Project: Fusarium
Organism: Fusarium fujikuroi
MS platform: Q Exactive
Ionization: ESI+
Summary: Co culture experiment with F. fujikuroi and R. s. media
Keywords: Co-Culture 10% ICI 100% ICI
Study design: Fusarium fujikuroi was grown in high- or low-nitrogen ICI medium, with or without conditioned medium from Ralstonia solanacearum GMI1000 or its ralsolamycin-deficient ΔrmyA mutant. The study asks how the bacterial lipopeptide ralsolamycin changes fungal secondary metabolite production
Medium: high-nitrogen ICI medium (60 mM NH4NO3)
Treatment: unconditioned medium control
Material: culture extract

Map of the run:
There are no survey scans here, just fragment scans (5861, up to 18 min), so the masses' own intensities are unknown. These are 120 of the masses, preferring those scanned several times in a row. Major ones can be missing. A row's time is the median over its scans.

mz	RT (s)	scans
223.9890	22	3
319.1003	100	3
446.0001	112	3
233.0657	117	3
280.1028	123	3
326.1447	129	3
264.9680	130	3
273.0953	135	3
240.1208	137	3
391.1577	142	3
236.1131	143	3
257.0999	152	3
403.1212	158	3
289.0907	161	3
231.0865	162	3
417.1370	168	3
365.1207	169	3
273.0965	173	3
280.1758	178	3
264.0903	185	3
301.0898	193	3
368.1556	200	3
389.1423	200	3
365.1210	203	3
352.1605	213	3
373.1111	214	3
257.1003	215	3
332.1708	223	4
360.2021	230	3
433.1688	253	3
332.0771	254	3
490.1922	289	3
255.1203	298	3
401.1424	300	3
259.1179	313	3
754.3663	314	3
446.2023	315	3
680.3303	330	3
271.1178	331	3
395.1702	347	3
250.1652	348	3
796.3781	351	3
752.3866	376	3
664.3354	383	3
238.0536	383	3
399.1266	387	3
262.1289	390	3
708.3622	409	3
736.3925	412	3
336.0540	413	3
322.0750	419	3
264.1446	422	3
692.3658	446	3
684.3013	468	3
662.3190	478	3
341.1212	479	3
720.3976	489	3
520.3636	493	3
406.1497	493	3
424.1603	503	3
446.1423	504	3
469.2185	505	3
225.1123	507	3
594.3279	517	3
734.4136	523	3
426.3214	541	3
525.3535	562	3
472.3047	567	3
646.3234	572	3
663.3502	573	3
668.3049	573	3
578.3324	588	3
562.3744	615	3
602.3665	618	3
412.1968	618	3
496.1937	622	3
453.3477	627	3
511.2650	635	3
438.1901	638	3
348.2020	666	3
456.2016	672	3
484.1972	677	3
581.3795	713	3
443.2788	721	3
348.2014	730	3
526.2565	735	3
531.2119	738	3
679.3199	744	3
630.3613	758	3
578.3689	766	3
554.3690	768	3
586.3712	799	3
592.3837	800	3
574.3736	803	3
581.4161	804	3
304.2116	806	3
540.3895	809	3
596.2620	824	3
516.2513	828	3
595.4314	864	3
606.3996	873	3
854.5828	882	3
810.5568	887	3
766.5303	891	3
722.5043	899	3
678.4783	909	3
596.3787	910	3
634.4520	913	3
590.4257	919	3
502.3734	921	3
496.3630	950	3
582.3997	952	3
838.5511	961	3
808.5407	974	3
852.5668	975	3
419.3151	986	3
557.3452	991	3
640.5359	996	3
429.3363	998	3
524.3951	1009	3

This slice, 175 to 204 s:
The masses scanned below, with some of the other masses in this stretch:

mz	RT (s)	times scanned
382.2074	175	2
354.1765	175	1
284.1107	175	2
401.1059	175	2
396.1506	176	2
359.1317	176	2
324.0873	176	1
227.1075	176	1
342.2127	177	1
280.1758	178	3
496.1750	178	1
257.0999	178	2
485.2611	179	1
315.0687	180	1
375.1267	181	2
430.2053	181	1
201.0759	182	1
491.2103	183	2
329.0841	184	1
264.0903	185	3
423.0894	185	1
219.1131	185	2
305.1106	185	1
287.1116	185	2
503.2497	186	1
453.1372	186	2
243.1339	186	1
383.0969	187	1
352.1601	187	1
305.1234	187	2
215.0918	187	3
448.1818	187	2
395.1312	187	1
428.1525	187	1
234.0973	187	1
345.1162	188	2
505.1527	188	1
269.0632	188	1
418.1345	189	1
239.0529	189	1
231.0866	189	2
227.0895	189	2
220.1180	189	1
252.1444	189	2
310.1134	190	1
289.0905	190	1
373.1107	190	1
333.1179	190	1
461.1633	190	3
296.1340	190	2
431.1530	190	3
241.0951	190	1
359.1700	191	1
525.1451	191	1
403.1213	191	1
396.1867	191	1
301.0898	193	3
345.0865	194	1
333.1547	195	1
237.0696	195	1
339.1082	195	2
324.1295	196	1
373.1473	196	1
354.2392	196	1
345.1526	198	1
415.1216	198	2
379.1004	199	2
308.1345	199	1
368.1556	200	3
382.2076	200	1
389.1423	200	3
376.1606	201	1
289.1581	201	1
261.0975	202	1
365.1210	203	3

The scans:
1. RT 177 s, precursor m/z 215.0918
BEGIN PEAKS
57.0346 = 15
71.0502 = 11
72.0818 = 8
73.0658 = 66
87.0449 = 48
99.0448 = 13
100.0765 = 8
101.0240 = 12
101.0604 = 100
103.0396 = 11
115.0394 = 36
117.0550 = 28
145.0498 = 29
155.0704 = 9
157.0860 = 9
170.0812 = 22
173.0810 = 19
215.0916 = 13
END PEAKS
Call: Ion formula probably C10H15O5+. May be an in-source fragment.

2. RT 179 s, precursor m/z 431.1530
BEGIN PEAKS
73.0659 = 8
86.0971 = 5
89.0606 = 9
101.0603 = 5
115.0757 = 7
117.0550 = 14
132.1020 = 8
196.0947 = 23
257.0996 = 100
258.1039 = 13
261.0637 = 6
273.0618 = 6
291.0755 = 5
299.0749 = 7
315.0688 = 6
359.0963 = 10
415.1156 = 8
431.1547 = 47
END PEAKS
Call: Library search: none. Formula: undetermined. Fragments with one fitting formula: 117.0550 C5H9O3+, 115.0757 C6H11O2+, 101.0603 C5H9O2+, 89.0606 C4H9O2+, 86.0971 C5H12N+.

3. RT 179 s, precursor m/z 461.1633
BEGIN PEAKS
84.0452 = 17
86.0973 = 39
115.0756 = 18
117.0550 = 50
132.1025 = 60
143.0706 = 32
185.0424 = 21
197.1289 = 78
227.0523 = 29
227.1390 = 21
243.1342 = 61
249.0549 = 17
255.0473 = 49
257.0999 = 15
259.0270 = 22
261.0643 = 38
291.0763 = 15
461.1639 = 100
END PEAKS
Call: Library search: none. Formula: undetermined. Fragments with one fitting formula: 132.1025 C6H14NO2+, 117.0550 C5H9O3+, 115.0756 C6H11O2+, 86.0973 C5H12N+, 84.0452 C4H6NO+. Often a marker: 86.0973 (leucine or isoleucine immonium), 84.0452 (glutamate or glutamine fragment); isomers are possible.

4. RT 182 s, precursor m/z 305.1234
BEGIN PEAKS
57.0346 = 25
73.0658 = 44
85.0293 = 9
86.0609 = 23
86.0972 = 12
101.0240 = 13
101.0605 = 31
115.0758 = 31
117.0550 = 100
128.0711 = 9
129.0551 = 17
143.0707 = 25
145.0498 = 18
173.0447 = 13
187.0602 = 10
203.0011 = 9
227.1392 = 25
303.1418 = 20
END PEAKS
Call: Best formula C13H20O8 as [M+H]+; not identified further.

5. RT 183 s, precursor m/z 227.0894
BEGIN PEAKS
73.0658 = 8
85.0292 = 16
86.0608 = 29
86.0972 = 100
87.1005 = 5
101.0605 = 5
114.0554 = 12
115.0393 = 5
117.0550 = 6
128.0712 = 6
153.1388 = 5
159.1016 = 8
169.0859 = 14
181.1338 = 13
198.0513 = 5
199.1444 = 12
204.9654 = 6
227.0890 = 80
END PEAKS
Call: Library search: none. Formula: undetermined. Fragments with one fitting formula: 117.0550 C5H9O3+, 101.0605 C5H9O2+, 86.0608 C4H8NO+, 85.0292 C4H5O2+, 73.0658 C4H9O+.

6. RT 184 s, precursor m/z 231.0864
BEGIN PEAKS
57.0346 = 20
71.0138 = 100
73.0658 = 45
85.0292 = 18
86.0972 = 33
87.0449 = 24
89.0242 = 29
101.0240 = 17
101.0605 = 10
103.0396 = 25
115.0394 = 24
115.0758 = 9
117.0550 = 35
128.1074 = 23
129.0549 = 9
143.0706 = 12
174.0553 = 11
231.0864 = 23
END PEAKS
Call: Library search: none. Formula: undetermined. Neutral losses: C6H10O4 to 85.0292. Fragments with one fitting formula: 117.0550 C5H9O3+, 103.0396 C4H7O3+, 89.0242 C3H5O3+, 87.0449 C4H7O2+, 73.0658 C4H9O+.

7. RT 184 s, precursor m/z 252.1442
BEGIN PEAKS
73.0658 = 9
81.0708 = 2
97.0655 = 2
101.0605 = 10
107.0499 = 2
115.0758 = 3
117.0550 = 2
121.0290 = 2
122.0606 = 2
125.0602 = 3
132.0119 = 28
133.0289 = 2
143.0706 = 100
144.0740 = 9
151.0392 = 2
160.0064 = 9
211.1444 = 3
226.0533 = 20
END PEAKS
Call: Fragments: 101.0605 C5H9O2+, 73.0658 C4H9O+. Ion C10H22NO6+, likely [M+NH4]+ of C10H18O6; structure open.
Possible structures for C10H18O6 [M+NH4]+ (probability):
- 7-(2,3-dihydroxypropoxy)-7-oxoheptanoic acid, O=C(O)CCCCCC(=O)OCC(O)CO (in silico) (0.13)
- O=C(O)CCCCCC(=O)OC(CO)CO (in silico) (0.04)
- something else (0.83)

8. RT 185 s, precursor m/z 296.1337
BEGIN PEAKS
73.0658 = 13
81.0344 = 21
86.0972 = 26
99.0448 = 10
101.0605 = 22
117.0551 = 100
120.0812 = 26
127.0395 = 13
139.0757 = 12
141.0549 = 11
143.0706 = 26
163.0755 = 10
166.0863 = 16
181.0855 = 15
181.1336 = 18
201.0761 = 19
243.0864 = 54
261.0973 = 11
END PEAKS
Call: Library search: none. Formula: undetermined. Neutral losses: H2O + NH3 to 261.0973. Fragments with one fitting formula: 120.0812 C8H10N+, 117.0551 C5H9O3+, 101.0605 C5H9O2+, 86.0972 C5H12N+, 81.0344 C5H5O+. Often a marker: 120.0812 (phenylalanine immonium), 86.0972 (leucine or isoleucine immonium); isomers are possible.

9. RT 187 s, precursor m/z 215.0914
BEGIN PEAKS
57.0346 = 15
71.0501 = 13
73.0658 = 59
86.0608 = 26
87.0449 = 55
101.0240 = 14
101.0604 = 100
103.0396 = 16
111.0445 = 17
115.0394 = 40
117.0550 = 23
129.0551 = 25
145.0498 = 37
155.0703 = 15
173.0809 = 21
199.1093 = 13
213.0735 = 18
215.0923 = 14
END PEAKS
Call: Ion formula probably C10H15O5+. This scan alone may not settle the call.

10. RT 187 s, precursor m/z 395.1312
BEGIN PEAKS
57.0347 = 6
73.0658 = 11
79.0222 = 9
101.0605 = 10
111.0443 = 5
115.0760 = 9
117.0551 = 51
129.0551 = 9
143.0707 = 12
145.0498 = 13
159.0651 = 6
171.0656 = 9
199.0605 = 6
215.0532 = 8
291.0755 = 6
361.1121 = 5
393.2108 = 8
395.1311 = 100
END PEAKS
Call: Ion formula probably C17H24NaO9+.

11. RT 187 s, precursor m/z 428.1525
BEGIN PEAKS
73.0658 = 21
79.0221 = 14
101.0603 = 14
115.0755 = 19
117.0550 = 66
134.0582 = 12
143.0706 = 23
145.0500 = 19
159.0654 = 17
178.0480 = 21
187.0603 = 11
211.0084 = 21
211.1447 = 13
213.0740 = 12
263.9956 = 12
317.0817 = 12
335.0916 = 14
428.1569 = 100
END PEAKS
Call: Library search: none. Ranked ion formulas (unconfirmed): C23H26NO5S+, score 0.54. The first would be C23H25NO5S as [M+H]+. Fragments with one fitting formula: 117.0550 C5H9O3+, 101.0603 C5H9O2+, 73.0658 C4H9O+.

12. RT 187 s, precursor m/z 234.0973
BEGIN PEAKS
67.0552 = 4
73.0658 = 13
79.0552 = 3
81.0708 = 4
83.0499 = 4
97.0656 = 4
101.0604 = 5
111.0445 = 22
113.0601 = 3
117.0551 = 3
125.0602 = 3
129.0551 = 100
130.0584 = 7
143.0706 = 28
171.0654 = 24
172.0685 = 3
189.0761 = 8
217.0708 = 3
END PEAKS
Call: Ion C9H16NO6+, likely [M+NH4]+ of C9H12O6; structure open.

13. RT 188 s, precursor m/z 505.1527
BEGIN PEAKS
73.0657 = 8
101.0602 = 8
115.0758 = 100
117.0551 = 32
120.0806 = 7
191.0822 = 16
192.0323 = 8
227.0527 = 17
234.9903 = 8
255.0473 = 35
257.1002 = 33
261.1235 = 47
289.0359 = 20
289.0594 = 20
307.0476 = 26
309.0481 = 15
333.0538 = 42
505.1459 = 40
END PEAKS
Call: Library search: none. Formula: undetermined. Fragments with one fitting formula: 120.0806 C8H10N+, 117.0551 C5H9O3+, 115.0758 C6H11O2+, 101.0602 C5H9O2+, 73.0657 C4H9O+.

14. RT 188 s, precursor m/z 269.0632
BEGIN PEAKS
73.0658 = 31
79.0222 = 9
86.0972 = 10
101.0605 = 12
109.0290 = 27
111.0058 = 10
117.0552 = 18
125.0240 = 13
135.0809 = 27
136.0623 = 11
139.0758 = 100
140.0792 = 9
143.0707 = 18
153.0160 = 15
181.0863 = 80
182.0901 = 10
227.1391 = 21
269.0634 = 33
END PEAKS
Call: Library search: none. Formula: undetermined. Fragments with one fitting formula: 125.0240 C6H5O3+, 117.0552 C5H9O3+, 109.0290 C6H5O2+, 101.0605 C5H9O2+.

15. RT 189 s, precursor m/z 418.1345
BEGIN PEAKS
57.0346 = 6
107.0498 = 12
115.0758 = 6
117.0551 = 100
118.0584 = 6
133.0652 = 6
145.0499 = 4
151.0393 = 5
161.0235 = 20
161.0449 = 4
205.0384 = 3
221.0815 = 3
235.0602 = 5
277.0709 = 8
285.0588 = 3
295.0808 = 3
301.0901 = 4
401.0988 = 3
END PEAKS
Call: Ion formula probably C17H24NO11+.

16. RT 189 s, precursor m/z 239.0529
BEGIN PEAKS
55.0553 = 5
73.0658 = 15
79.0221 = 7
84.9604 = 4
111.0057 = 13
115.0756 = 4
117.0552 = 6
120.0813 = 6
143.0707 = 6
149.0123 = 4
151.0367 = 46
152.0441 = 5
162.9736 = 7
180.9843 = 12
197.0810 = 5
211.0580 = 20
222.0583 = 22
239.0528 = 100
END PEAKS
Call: Comes out with scan 12, and together they fit one molecule, C9H12O6, as [M+NH4]+ there and [M+Na]+ here. Without that clue: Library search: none. Formula: undetermined. Neutral losses: CO to 211.0580. Fragments with one fitting formula: 117.0552 C5H9O3+, 115.0756 C6H11O2+.

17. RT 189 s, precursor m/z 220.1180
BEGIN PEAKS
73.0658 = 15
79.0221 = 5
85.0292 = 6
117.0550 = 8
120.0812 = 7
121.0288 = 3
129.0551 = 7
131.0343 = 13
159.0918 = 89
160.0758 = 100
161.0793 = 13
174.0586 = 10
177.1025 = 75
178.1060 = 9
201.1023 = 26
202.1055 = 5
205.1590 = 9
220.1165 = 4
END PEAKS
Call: Ion formula probably C9H18NO5+. Some main peaks are unassigned, so the spectrum may be mixed.

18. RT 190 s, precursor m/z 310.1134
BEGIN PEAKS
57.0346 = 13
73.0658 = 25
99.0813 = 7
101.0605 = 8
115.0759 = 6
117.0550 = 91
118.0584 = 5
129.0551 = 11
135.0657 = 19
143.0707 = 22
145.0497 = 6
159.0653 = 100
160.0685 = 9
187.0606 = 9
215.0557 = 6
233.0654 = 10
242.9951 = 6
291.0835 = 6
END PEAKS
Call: Fragment formulas: 159.0653 C7H11O4+, 117.0550 C5H9O3+, 73.0658 C4H9O+. Ion C11H20NO9+, likely [M+NH4]+ of C11H16O9; structure open.

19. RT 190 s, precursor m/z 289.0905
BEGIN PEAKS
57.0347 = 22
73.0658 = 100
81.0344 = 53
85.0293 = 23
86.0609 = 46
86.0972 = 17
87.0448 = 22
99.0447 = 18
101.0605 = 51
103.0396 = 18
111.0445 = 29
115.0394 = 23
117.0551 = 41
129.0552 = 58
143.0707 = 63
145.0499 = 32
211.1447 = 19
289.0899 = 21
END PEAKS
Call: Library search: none. Formula: undetermined. Fragments with one fitting formula: 129.0552 C6H9O3+, 117.0551 C5H9O3+, 101.0605 C5H9O2+, 86.0609 C4H8NO+, 81.0344 C5H5O+.

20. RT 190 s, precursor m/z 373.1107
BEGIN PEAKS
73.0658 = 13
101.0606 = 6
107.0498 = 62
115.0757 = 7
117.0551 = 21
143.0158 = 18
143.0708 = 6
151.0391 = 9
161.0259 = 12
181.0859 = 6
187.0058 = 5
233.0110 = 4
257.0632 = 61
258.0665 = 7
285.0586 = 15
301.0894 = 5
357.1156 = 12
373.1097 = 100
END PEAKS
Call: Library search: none. Formula: undetermined. Fragments with one fitting formula: 117.0551 C5H9O3+, 115.0757 C6H11O2+, 107.0498 C7H7O+, 101.0606 C5H9O2+.

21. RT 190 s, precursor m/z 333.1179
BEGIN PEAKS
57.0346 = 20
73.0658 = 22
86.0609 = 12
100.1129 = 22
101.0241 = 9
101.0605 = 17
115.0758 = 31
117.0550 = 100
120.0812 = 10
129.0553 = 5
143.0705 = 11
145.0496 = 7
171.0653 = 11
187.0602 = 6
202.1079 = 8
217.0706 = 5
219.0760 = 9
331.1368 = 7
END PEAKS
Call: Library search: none. Formula: undetermined. Neutral losses: C6H10O5 to 171.0653. Fragments with one fitting formula: 117.0550 C5H9O3+, 115.0758 C6H11O2+, 101.0605 C5H9O2+, 100.1129 C6H14N+, 86.0609 C4H8NO+.

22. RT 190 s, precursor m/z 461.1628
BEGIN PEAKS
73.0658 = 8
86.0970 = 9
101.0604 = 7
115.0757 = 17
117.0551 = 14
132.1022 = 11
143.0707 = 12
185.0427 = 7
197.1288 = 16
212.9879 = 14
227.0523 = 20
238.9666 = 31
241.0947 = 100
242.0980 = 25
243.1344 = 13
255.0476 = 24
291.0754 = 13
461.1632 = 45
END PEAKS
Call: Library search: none. Formula: undetermined. Fragments with one fitting formula: 132.1022 C6H14NO2+, 117.0551 C5H9O3+, 115.0757 C6H11O2+, 101.0604 C5H9O2+, 86.0970 C5H12N+.

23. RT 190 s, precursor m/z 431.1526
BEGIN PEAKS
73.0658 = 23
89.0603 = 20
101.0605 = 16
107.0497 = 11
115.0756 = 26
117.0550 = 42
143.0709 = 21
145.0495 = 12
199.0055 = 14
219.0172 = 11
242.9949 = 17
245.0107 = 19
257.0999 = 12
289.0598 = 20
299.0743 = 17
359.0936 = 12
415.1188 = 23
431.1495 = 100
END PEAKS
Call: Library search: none. Formula: undetermined. Fragments with one fitting formula: 117.0550 C5H9O3+, 115.0756 C6H11O2+, 101.0605 C5H9O2+, 89.0603 C4H9O2+, 73.0658 C4H9O+. Often a marker: 89.0603 (polyethylene glycol unit); isomers are possible.

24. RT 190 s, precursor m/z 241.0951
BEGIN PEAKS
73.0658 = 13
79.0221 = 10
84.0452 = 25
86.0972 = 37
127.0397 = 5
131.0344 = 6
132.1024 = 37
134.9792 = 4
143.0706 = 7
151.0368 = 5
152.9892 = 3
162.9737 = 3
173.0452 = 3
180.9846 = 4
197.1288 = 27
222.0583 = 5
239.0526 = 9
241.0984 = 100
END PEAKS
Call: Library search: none. Formula: undetermined. Fragments with one fitting formula: 132.1024 C6H14NO2+, 86.0972 C5H12N+, 84.0452 C4H6NO+. Often a marker: 86.0972 (leucine or isoleucine immonium), 84.0452 (glutamate or glutamine fragment); isomers are possible.

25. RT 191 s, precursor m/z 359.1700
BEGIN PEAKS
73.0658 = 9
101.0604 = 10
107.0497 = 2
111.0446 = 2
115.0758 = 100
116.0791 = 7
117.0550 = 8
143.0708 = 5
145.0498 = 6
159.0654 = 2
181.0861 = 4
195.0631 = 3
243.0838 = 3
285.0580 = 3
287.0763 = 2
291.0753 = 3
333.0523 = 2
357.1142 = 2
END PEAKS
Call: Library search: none. Ranked ion formulas (unconfirmed): C17H27O8+, score 0.48. Fragments with one fitting formula: 117.0550 C5H9O3+, 115.0758 C6H11O2+, 101.0604 C5H9O2+.

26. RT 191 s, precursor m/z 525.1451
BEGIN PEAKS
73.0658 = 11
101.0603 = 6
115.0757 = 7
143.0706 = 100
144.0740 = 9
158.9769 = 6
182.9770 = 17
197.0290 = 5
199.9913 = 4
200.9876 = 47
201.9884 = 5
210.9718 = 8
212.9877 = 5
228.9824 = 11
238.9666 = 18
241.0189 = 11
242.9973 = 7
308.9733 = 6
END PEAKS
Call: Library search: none. Ranked ion formulas (unconfirmed): C21H25N4O12+, score 0.20. Fragments with one fitting formula: 115.0757 C6H11O2+, 101.0603 C5H9O2+, 73.0658 C4H9O+.

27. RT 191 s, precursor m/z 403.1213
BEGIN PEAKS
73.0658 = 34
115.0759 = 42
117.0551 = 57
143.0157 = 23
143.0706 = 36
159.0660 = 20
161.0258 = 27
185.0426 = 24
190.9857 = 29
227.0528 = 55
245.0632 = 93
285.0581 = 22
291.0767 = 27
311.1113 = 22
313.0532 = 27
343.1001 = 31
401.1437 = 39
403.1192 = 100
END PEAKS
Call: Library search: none. Formula: undetermined. Neutral losses: C2H4O2 to 343.1001. Fragments with one fitting formula: 117.0551 C5H9O3+, 115.0759 C6H11O2+, 73.0658 C4H9O+.

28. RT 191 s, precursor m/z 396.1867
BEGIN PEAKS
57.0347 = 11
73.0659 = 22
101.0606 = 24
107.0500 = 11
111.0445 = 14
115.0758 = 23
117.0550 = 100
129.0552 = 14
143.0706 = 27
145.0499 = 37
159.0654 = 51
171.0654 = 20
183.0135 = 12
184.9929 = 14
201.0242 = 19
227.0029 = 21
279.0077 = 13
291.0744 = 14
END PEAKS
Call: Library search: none. Formula: undetermined. Fragments with one fitting formula: 129.0552 C6H9O3+, 117.0550 C5H9O3+, 115.0758 C6H11O2+, 111.0445 C6H7O2+, 101.0606 C5H9O2+.

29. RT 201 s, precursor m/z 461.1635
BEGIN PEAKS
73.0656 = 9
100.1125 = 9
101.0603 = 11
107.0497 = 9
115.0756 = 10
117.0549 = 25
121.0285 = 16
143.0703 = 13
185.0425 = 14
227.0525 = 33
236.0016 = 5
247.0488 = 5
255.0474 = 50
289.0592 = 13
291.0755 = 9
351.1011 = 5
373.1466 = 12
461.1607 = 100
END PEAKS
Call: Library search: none. Formula: undetermined. Fragments with one fitting formula: 117.0549 C5H9O3+, 115.0756 C6H11O2+, 107.0497 C7H7O+, 101.0603 C5H9O2+, 73.0656 C4H9O+.

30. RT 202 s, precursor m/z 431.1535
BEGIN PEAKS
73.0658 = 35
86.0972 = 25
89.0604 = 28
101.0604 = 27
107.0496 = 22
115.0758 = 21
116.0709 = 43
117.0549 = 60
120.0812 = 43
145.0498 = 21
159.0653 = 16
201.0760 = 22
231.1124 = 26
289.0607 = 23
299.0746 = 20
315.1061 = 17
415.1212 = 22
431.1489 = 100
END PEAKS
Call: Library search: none. Formula: undetermined. Neutral losses: C12H20O10 to 107.0496. Fragments with one fitting formula: 120.0812 C8H10N+, 117.0549 C5H9O3+, 116.0709 C5H10NO2+, 101.0604 C5H9O2+, 89.0604 C4H9O2+. Often a marker: 120.0812 (phenylalanine immonium), 89.0604 (polyethylene glycol unit); isomers are possible.

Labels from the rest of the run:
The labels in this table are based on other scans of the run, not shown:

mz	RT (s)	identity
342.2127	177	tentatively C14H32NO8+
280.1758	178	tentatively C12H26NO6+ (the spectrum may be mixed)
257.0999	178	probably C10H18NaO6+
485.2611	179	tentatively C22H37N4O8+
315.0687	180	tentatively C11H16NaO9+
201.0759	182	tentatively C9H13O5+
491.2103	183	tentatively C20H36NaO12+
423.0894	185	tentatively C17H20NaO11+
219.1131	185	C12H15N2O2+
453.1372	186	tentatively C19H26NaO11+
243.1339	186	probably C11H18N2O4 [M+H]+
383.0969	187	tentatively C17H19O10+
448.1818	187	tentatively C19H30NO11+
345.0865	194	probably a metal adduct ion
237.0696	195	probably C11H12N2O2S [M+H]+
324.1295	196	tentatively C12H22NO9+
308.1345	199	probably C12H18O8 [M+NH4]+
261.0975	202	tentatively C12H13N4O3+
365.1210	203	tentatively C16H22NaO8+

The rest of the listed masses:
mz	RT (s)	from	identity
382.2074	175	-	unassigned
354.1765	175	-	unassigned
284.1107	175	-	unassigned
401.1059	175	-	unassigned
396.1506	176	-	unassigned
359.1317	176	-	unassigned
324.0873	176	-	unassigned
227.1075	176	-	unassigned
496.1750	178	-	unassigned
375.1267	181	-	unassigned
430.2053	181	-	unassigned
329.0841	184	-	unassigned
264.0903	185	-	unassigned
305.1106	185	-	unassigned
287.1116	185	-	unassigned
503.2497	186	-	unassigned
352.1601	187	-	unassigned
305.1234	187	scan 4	probably C13H20O8 [M+H]+
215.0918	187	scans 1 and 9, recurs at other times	tentatively C10H15O5+ (perhaps background, or a peak's tail)
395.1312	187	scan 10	tentatively C17H24NaO9+
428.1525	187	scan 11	unassigned
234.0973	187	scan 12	probably C9H12O6 [M+NH4]+
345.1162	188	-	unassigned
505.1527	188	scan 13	unassigned
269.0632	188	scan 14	unassigned
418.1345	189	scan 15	tentatively C17H24NO11+
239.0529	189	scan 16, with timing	probably [M+Na]+ of the molecule that gives 234.0973 (C9H12O6)
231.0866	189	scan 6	unassigned
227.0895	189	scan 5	unassigned
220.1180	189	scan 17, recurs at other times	tentatively C9H18NO5+ (the spectrum may be mixed) (perhaps background, or a peak's tail)
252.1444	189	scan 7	probably C10H18O6 [M+NH4]+
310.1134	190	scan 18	probably C11H16O9 [M+NH4]+
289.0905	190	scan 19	unassigned
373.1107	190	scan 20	unassigned
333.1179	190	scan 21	unassigned
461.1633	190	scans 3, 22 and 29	unassigned
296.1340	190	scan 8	unassigned
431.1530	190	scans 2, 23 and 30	unassigned
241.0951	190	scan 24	unassigned
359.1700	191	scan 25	unassigned
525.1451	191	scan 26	unassigned
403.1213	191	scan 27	unassigned
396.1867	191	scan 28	unassigned
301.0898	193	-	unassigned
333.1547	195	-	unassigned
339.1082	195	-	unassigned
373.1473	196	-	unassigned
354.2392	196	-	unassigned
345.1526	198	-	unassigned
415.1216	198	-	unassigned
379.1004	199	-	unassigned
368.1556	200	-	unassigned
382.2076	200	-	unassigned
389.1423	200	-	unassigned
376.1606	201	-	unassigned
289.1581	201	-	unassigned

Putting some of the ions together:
- At 187 s, 2 masses probably come from one molecule, C9H12O6: 234.0973 [M+NH4]+ and 239.0529 [M+Na]+.